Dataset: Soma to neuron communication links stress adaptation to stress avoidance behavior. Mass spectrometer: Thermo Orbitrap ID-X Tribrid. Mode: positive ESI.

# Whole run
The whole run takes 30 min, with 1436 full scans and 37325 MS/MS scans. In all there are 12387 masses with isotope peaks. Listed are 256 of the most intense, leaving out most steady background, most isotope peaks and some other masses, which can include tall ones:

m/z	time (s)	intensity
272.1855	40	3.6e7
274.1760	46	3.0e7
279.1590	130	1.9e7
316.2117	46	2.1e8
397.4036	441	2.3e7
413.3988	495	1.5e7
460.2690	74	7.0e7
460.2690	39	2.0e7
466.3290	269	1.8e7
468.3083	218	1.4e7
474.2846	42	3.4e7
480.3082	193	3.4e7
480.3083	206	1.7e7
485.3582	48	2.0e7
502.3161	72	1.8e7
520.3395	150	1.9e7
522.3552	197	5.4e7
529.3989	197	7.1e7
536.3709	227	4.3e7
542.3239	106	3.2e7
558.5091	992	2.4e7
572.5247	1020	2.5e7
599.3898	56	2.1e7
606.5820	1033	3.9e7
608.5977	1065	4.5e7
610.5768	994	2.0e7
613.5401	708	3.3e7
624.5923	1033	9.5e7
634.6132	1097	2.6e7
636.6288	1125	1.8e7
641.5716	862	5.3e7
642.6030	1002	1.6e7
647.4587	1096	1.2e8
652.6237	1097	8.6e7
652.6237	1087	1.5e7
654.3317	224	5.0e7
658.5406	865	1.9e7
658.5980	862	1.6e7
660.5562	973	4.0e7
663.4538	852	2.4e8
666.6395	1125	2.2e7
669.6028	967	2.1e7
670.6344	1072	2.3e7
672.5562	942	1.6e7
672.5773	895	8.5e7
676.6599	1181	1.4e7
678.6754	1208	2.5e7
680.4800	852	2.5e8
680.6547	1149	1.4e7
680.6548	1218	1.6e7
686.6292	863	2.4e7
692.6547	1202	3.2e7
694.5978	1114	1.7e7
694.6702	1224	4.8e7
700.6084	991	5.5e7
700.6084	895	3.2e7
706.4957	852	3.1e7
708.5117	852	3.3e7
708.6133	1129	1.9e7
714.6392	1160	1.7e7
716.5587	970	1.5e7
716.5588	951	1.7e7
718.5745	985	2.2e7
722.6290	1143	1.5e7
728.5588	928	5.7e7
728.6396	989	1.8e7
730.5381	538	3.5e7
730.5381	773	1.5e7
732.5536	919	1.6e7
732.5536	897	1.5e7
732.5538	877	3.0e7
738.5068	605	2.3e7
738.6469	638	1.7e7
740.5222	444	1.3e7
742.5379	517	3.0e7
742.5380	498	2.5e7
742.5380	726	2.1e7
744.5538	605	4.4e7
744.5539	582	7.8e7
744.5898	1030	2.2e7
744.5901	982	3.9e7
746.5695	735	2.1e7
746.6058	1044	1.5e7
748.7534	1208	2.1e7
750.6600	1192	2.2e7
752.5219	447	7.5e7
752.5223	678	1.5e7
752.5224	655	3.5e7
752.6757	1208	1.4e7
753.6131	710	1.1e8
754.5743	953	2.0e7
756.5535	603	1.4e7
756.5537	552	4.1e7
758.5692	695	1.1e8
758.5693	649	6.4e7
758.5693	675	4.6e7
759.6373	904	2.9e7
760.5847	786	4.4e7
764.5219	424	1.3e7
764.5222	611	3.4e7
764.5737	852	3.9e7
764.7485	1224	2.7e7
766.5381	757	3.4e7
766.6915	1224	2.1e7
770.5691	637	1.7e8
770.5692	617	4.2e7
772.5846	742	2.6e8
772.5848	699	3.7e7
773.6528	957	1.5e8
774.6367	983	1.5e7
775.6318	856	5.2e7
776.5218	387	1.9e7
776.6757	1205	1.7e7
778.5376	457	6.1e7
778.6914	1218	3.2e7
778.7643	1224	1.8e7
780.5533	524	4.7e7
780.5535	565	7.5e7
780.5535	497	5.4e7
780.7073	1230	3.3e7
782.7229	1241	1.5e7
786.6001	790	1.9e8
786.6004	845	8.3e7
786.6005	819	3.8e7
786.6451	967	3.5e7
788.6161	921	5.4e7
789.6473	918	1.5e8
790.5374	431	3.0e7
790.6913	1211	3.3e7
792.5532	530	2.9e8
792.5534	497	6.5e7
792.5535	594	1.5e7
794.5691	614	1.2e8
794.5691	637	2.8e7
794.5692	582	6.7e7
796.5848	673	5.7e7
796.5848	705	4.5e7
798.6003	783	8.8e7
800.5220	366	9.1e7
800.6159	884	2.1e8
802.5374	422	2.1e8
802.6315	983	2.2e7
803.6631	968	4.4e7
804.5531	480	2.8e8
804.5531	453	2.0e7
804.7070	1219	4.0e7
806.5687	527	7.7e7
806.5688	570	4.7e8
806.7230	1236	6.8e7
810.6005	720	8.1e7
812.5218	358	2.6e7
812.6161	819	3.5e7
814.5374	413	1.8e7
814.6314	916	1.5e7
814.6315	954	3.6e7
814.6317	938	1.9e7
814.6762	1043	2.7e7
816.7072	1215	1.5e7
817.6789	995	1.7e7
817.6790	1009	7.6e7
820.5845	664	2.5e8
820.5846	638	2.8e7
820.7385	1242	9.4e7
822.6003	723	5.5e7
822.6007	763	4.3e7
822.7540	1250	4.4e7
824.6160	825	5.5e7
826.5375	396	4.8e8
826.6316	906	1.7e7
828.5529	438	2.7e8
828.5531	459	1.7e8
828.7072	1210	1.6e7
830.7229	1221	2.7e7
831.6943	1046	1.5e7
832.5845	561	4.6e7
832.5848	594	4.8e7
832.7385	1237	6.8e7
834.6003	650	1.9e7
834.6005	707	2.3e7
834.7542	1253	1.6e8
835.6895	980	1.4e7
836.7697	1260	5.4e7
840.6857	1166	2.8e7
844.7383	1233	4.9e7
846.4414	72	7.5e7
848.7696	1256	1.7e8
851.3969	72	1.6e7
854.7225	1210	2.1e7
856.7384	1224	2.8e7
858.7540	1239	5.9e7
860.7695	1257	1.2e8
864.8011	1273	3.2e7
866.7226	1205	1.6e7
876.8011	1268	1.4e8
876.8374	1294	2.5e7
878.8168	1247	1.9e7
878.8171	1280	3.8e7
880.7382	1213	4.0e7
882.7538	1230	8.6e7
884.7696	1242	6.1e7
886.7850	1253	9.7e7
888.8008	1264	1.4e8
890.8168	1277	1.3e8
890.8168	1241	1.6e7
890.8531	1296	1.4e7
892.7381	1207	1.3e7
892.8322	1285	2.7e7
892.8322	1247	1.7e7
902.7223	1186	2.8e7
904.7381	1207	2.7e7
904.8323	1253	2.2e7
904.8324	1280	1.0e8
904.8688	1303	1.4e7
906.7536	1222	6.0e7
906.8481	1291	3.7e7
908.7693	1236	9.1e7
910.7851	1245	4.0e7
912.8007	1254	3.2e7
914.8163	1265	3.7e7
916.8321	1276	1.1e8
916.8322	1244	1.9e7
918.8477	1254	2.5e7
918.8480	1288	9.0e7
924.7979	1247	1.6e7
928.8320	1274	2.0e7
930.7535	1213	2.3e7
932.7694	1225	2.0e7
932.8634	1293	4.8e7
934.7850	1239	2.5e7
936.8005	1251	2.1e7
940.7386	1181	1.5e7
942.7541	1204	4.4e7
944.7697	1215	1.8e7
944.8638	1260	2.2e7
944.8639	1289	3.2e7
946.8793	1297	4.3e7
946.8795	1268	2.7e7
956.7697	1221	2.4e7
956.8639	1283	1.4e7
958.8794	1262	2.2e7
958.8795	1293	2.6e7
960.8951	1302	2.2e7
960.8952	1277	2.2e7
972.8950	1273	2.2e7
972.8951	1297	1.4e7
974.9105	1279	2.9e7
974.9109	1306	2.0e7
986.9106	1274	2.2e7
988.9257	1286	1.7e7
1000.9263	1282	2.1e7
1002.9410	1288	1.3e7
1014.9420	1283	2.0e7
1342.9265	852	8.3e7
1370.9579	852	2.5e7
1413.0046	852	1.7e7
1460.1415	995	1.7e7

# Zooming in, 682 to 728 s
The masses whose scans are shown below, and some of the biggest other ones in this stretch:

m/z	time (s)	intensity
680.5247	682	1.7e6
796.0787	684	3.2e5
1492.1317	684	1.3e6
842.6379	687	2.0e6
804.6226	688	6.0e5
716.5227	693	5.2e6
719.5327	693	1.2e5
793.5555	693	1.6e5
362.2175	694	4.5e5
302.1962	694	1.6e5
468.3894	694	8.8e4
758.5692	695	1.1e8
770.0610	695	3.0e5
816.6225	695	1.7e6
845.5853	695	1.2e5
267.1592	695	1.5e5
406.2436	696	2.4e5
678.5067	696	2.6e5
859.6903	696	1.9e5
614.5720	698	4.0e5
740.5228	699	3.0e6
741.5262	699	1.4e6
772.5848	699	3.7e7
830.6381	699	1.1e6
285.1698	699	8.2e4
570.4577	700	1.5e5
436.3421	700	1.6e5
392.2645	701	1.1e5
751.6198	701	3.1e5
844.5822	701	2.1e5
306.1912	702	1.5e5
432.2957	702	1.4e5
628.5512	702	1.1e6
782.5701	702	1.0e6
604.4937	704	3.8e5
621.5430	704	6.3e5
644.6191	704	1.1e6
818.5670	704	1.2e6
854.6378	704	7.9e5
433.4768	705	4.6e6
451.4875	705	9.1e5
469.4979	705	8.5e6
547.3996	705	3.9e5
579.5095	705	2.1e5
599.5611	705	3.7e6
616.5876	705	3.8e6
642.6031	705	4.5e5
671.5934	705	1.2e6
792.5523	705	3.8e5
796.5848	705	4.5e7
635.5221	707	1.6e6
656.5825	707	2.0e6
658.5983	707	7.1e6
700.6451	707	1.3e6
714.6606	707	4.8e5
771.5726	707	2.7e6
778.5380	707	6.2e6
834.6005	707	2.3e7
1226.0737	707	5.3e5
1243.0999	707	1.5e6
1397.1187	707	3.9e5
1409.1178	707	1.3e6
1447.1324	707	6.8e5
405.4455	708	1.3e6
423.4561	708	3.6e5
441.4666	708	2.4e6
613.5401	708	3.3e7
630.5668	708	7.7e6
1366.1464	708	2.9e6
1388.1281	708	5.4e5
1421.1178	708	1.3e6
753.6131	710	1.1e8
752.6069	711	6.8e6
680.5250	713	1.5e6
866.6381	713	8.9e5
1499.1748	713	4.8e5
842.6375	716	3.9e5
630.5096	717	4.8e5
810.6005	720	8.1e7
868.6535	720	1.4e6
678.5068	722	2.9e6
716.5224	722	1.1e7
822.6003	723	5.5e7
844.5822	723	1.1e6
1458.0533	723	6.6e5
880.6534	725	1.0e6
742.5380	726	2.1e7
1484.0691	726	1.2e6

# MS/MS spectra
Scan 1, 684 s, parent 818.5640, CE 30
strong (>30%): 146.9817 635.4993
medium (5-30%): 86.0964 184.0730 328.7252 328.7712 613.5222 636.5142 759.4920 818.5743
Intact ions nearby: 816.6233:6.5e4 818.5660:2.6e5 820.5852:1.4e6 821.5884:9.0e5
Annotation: Best ion formula, uncertain: C45H82NNaO8P+. (p = 0.61).
Assigned peaks:
- 818.5743 C45H82NNaO8P+ precursor
- 759.4920 C42H73NaO8P+ (loss of C3H9N)
- 613.5222 C43H67NO+•
- 146.9817 C2H5NaO4P+
- 86.0964 C5H12N+

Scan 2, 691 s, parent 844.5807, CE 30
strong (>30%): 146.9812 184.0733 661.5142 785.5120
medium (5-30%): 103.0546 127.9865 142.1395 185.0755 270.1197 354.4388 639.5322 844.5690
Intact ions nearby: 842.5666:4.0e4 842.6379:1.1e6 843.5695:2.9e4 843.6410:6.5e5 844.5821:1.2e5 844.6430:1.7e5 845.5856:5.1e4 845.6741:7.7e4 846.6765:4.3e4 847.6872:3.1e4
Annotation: Ion formula C47H84NNaO8P+; adduct and structure open. (p = 0.98).
Assigned peaks:
- 146.9812 C2H5NaO4P+
- 103.0546 C8H7+

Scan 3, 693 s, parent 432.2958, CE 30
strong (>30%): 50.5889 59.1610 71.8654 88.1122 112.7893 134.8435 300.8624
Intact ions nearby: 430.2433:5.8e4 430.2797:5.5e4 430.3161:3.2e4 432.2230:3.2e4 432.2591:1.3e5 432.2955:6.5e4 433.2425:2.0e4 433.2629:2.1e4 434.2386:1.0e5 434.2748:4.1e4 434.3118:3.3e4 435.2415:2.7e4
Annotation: Best ion formula, uncertain: C22H42NO7+. This scan alone may not settle the call. Some main peaks are unassigned, so the spectrum may be mixed. The spectrum may be mixed.

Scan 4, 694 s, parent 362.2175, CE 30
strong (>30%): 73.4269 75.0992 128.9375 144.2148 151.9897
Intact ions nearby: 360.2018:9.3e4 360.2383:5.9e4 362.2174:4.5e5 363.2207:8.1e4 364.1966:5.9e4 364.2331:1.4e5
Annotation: Best ion formula, uncertain: C17H32NO7+. This scan alone may not settle the call. Some main peaks are unassigned, so the spectrum may be mixed.

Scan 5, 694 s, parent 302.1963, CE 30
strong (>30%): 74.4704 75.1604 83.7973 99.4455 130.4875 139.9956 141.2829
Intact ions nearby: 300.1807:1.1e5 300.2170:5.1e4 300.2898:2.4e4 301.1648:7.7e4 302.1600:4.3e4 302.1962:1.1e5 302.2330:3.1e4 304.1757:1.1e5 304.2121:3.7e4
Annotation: Best ion formula, uncertain: C15H28NO5+. This scan alone may not settle the call. Some main peaks are unassigned, so the spectrum may be mixed.

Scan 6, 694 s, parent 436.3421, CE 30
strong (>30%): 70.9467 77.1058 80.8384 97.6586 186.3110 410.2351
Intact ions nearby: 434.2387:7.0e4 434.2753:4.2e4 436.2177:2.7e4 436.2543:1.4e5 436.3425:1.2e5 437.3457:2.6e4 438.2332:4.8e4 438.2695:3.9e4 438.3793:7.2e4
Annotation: Best ion formula, uncertain: C26H46NO4+. This scan alone may not settle the call. Some main peaks are unassigned, so the spectrum may be mixed. The spectrum may be mixed.

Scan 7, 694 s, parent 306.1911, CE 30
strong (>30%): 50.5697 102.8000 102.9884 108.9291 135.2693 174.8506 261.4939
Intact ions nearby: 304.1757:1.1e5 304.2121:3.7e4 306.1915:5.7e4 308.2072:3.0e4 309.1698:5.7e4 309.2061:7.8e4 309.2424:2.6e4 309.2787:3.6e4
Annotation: Best ion formula, uncertain: C14H28NO6+. This scan alone may not settle the call. Some main peaks are unassigned, so the spectrum may be mixed.

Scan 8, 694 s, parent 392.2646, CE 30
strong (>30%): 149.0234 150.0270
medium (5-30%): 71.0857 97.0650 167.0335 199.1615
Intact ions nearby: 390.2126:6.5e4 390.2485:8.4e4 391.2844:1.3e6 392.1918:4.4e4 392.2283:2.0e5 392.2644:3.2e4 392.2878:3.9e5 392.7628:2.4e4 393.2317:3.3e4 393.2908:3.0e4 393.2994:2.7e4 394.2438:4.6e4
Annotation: Best ion formula, uncertain: C19H38NO7+. This spectrum alone may not be enough to confirm it. (p = 0.68) The spectrum may be mixed.
Assigned peaks:
- 167.0335 C8H7O4+
- 149.0234 C8H5O3+
- 97.0650 C6H9O+
- 71.0857 C5H11+

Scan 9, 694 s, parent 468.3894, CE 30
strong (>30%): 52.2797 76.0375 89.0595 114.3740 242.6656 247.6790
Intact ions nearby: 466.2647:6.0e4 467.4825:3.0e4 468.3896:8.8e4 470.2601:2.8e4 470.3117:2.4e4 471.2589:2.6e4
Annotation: Best ion formula, uncertain: C24H54NO7+. This scan alone may not settle the call. Some main peaks are unassigned, so the spectrum may be mixed.

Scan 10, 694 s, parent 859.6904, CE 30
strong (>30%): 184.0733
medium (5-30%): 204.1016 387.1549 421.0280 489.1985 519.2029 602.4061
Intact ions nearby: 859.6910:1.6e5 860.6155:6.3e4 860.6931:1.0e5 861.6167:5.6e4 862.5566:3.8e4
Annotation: Best ion formula, uncertain: C48H96N2O8P+. (p = 0.55).
Assigned peaks:
- 602.4061 C31H59N2O7P+•
- 204.1016 C12H14NO2+
- 184.0733 C5H15NO4P+

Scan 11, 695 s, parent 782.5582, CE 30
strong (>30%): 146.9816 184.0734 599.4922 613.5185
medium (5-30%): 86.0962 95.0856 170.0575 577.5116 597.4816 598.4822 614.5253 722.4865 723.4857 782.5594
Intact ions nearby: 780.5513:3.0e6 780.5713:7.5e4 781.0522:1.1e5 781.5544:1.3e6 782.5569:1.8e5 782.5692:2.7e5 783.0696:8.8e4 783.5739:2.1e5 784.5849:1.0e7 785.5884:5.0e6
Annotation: A weak lead: PC O-34:3;O, C42H80NO8P, [M+Na]+. The selected precursor is its M+2 isotope peak. (p = 0.51) The spectrum may be mixed.

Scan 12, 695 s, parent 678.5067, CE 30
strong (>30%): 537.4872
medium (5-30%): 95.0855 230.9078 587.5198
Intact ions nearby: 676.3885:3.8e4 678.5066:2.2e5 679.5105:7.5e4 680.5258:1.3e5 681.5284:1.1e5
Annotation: Ion formula C36H73NO8P+; adduct and structure open. (p = 0.99). Class: Glycerophospholipids.
Assigned peaks:
- 537.4872 C34H65O4+
- 95.0855 C7H11+

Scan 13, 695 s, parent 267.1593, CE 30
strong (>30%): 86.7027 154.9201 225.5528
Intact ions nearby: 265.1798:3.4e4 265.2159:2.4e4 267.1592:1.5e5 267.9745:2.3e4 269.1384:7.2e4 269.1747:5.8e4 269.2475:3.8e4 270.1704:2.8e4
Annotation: Best ion formula, uncertain: C15H23O4+. This scan alone may not settle the call. Some main peaks are unassigned, so the spectrum may be mixed.

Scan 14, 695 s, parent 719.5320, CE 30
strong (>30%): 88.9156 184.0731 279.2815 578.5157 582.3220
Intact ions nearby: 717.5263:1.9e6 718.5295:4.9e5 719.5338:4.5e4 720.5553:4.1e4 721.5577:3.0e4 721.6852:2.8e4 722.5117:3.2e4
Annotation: Best ion formula, uncertain: C38H76N2O8P+. Another ion of the same compound would help confirm this.

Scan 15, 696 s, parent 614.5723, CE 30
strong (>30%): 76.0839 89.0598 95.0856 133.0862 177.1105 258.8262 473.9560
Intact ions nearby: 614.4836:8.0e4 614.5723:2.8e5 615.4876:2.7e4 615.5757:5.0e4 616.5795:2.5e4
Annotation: Best ion formula, uncertain: C37H76NO5+. This scan alone may not settle the call. (p = 0.77).
Assigned peaks:
- 95.0856 C7H11+

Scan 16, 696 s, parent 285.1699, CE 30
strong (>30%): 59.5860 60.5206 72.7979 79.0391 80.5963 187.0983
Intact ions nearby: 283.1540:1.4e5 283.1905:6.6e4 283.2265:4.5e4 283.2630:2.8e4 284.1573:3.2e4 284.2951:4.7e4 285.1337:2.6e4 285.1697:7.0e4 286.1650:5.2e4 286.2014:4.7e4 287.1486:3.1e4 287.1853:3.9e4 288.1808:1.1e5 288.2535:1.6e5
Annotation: Best ion formula, uncertain: C15H25O5+. Another ion of the same compound would help confirm this. Some main peaks are unassigned, so the spectrum may be mixed.

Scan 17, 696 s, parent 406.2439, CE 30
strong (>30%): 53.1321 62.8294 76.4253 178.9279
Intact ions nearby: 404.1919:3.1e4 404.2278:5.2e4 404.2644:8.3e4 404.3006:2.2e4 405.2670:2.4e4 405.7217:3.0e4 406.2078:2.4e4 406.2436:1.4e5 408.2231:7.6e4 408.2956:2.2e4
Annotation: Best ion formula, uncertain: C19H36NO8+. This scan alone may not settle the call. Some main peaks are unassigned, so the spectrum may be mixed.

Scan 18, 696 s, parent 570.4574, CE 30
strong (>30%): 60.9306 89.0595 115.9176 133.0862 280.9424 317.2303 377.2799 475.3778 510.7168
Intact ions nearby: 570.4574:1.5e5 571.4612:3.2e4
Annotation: Ion formula C29H64NO9+; adduct and structure open. This scan alone may not settle the call. Some main peaks are unassigned, so the spectrum may be mixed.

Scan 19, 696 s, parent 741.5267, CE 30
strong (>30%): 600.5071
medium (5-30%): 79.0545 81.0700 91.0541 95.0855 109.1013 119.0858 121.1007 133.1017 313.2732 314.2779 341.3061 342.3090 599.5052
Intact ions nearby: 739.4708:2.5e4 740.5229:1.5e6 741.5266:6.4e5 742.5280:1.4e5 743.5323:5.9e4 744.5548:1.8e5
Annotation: Ion formula C41H75NO8P+; adduct and structure open. The selected precursor is its M+1 isotope peak.

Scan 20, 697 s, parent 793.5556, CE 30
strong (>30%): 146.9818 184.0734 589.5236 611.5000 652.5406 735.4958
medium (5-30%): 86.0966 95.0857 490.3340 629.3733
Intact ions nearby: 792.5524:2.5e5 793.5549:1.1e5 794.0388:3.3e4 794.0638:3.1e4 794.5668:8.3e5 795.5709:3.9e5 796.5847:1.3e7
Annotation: Best ion formula, uncertain: C45H79NO8P+. The selected precursor is its M+1 isotope peak. (p = 0.77)

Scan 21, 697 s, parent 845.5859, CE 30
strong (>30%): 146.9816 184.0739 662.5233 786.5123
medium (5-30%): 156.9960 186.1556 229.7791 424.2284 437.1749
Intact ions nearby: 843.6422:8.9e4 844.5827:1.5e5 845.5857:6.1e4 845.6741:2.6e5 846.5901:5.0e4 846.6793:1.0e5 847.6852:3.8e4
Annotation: Best ion formula, uncertain: C47H84NNaO8P+. The spectrum may be mixed.

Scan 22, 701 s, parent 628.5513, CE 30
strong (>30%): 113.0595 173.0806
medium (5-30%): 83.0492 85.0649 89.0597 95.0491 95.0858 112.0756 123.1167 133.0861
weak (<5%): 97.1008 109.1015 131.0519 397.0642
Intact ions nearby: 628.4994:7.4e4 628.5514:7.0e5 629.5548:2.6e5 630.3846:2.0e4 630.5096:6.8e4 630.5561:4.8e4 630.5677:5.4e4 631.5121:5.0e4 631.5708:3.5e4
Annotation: Best ion formula, uncertain: C37H74NO6+. (p = 0.85).
Assigned peaks:
- 173.0806 C8H13O4+
- 123.1167 C9H15+
- 113.0595 C6H9O2+
- 109.1015 C8H13+
- 95.0858 C7H11+
- 95.0491 C6H7O+
- 85.0649 C5H9O+
- 83.0492 C5H7O+

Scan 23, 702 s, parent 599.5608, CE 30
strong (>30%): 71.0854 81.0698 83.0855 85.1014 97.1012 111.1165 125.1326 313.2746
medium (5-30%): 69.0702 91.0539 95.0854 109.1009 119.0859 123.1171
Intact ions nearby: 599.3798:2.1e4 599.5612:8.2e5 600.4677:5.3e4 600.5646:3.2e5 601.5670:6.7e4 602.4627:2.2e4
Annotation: Likely formula C37H74O5 ([M+H]+, ion C37H75O5+). (p = 0.78).
Assigned peaks:
- 125.1326 C9H17+
- 123.1171 C9H15+
- 119.0859 C9H11+
- 111.1165 C8H15+
- 109.1009 C8H13+
- 97.1012 C7H13+
- 95.0854 C7H11+
- 91.0539 C7H7+
- 85.1014 C6H13+
- 83.0855 C6H11+
- 81.0698 C6H9+
- 71.0854 C5H11+
- 69.0702 C5H9+

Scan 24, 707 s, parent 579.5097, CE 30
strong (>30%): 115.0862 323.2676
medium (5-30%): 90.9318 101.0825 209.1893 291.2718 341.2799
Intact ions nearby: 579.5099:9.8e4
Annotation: Best ion formula, uncertain: C35H67N2O4+. (p = 0.78).
Assigned peaks:
- 341.2799 C19H37N2O3+
- 209.1893 C14H25O+
- 115.0862 C5H11N2O+

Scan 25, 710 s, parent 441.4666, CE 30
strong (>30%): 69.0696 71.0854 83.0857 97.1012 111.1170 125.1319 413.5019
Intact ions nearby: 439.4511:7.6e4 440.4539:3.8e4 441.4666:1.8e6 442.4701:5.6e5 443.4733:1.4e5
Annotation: Likely formula C29H60O2 ([M+H]+, ion C29H61O2+). (p = 0.78).
Assigned peaks:
- 125.1319 C9H17+
- 111.1170 C8H15+
- 97.1012 C7H13+
- 83.0857 C6H11+
- 71.0854 C5H11+
- 69.0696 C5H9+

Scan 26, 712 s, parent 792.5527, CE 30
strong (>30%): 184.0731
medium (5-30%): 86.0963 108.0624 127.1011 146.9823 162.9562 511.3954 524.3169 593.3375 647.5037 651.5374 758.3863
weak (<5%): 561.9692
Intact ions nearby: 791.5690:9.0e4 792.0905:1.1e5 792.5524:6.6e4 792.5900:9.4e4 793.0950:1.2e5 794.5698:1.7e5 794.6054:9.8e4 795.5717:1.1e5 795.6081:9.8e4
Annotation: Ion formula C43H80NNaO8P+; adduct and structure open. Another ion of the same compound would help confirm this. (p = 0.93).
Assigned peaks:
- 146.9823 C2H5NaO4P+
- 86.0963 C5H12N+

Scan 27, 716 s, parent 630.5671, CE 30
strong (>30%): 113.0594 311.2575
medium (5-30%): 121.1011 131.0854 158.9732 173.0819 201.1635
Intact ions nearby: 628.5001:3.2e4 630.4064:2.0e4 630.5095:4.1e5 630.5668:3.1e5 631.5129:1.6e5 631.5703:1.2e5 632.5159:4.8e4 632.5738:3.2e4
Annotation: Likely formula C37H72O6 ([M+NH4]+, ion C37H76NO6+). Another ion of the same compound would help confirm this. (p = 0.75) The spectrum may be mixed.
Assigned peaks:
- 311.2575 C19H35O3+
- 201.1635 C15H21+
- 131.0854 C10H11+
- 121.1011 C9H13+
- 113.0594 C6H9O2+

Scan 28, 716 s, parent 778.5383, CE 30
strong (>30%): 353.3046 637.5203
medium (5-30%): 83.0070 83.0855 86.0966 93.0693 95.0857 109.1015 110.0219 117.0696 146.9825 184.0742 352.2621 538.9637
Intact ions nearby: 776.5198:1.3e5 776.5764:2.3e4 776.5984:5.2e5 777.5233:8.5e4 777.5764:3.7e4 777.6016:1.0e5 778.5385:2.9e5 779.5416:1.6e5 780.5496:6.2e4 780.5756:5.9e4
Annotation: Ion formula C44H77NO8P+; adduct and structure open.

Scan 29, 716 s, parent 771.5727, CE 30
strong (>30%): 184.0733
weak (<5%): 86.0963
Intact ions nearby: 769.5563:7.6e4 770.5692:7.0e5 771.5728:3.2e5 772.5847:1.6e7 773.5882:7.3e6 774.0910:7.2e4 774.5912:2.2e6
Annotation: Tentatively PE-NMe2(18:2(9Z,12Z)/18:1(9Z)), CCCCCC=CCC=CCCCCCCCC(=O)OCC(COP(=O)(O)OCCN(C)C)OC(=O)CCCCCCCC=CCCCCCCCC or a related isomer (C43H80NO8P, [M+H]+). (p = 0.52) Class: Glycerophospholipids. The selected precursor is its M+1 isotope peak.

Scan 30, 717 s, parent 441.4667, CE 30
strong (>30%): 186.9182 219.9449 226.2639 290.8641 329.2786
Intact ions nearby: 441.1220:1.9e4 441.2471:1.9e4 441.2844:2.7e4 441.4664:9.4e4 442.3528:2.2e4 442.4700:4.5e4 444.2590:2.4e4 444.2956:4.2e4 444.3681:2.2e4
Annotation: Best ion formula, uncertain: C29H61O2+. This scan alone may not settle the call. Some main peaks are unassigned, so the spectrum may be mixed.

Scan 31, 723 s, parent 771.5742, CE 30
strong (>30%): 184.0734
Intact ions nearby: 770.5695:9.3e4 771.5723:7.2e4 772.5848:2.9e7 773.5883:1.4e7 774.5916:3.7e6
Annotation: Tentatively PE-NMe2(18:2(9Z,12Z)/18:1(9Z)), CCCCCC=CCC=CCCCCCCCC(=O)OCC(COP(=O)(O)OCCN(C)C)OC(=O)CCCCCCCC=CCCCCCCCC or a related isomer (C43H80NO8P, [M+H]+). The selected precursor is its M+1 isotope peak. (p = 0.51)

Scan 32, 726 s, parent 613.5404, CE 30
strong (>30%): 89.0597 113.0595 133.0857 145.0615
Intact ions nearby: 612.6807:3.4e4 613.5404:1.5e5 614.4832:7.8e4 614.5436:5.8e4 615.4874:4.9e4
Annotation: Comes out with scan 27, and the two masses fit one molecule, C37H72O6, as [M+NH4]+ there and [M+H]+ here. So this ion is probably C37H73O6+.
Assigned peaks:
- 113.0595 C6H9O2+

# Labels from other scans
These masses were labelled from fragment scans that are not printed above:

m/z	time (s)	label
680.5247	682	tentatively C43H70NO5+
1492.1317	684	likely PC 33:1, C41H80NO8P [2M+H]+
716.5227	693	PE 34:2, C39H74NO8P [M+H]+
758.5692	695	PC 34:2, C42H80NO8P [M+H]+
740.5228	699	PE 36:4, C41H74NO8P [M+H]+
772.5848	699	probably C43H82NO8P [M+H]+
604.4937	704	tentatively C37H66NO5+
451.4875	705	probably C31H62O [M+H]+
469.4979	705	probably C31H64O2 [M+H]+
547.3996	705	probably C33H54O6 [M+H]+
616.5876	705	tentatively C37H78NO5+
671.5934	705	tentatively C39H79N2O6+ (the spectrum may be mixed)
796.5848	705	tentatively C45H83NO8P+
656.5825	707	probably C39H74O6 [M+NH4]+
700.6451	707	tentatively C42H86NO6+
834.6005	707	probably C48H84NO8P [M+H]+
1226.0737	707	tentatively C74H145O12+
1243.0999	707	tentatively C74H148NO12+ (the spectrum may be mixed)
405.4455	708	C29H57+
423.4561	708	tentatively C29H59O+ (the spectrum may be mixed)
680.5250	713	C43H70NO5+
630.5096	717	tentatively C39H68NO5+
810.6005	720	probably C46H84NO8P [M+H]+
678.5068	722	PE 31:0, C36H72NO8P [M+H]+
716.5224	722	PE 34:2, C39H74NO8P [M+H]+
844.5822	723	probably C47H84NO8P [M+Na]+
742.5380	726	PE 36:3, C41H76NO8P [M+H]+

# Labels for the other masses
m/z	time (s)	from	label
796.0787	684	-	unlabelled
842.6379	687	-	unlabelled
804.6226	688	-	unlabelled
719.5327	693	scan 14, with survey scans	probably an isotope peak of 716.5227, and not the ion that its scan alone suggests
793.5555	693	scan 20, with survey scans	probably an isotope peak of 792.5534
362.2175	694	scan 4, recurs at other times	tentatively C17H32NO7+ (the spectrum may be mixed) (perhaps background, or a peak's tail)
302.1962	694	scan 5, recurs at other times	tentatively C15H28NO5+ (the spectrum may be mixed) (perhaps background, or a peak's tail)
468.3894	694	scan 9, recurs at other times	tentatively C24H54NO7+ (the spectrum may be mixed) (perhaps background, or a peak's tail)
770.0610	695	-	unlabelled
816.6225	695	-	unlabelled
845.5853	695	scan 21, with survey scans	probably an isotope peak of 844.5822
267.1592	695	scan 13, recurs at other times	tentatively C15H23O4+ (the spectrum may be mixed) (perhaps background, or a peak's tail)
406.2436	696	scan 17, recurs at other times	tentatively C19H36NO8+ (the spectrum may be mixed) (perhaps background, or a peak's tail)
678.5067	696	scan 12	C36H73NO8P+
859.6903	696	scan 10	tentatively C48H96N2O8P+
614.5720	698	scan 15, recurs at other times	tentatively C37H76NO5+ (perhaps background, or a peak's tail)
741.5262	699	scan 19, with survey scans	probably an isotope peak of 740.5228
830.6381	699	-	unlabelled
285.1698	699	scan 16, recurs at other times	tentatively C15H25O5+ (the spectrum may be mixed) (perhaps background, or a peak's tail)
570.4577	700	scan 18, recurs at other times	probably C29H64NO9+ (the spectrum may be mixed) (perhaps background, or a peak's tail)
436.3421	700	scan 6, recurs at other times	tentatively C26H46NO4+ (the spectrum may be mixed) (perhaps background, or a peak's tail)
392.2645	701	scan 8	tentatively C19H38NO7+ (the spectrum may be mixed)
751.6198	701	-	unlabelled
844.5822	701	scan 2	C47H84NNaO8P+
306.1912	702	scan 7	tentatively C14H28NO6+ (the spectrum may be mixed)
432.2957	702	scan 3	tentatively C22H42NO7+ (the spectrum may be mixed)
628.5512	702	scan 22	tentatively C37H74NO6+
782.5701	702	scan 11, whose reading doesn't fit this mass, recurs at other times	unlabelled (perhaps background, or a peak's tail)
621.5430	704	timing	probably [M+Na]+ of the molecule that gives 599.5611 (C37H74O5)
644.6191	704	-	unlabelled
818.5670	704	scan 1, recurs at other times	tentatively C45H82NNaO8P+ (perhaps background, or a peak's tail)
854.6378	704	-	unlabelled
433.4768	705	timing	probably [M+H-2H2O]+ of the molecule that gives 469.4979 (C31H64O2)
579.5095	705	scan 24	tentatively C35H67N2O4+
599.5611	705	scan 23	probably C37H74O5 [M+H]+
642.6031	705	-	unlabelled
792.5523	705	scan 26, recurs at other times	probably C43H80NNaO8P+ (perhaps background, or a peak's tail)
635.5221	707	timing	probably [M+Na]+ of the molecule that gives 613.5401 (C37H72O6)
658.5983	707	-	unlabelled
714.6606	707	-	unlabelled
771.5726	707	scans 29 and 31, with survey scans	probably an isotope peak of 770.5693
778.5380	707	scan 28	probably C44H77NO8P+
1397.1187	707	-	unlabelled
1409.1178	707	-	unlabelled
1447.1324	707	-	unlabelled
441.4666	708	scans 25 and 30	probably C29H60O2 [M+H]+
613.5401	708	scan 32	probably C37H72O6 [M+H]+
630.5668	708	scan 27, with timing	probably [M+NH4]+ of the molecule that gives 613.5401 (C37H72O6)
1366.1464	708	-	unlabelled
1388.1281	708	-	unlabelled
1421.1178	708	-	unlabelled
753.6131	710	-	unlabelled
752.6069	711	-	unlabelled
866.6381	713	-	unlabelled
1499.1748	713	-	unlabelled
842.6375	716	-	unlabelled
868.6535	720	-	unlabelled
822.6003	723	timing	probably [M+H]+ of the molecule that gives 844.5822 (C47H84NO8P)
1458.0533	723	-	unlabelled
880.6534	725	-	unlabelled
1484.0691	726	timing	probably [2M+H]+ of the molecule that gives 742.5380 (PE 36:3)

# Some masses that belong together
- At 705 s, 2 masses probably come from one molecule, C37H74O5: 599.5611 [M+H]+ and 621.5430 [M+Na]+.
- At 705 s, 2 masses probably come from one molecule, C31H64O2: 469.4979 [M+H]+ and 433.4768 [M+H-2H2O]+.
- At 708 s, 3 masses probably come from one molecule, C37H72O6: 613.5401 [M+H]+, 635.5221 [M+Na]+ and 630.5668 [M+NH4]+.
- At 723 s, 2 masses probably come from one molecule, C47H84NO8P: 844.5822 [M+Na]+ and 822.6003 [M+H]+.
- At 726 s, 2 masses probably come from one molecule, PE 36:3 (C41H76NO8P): 742.5380 [M+H]+ and 1484.0691 [2M+H]+.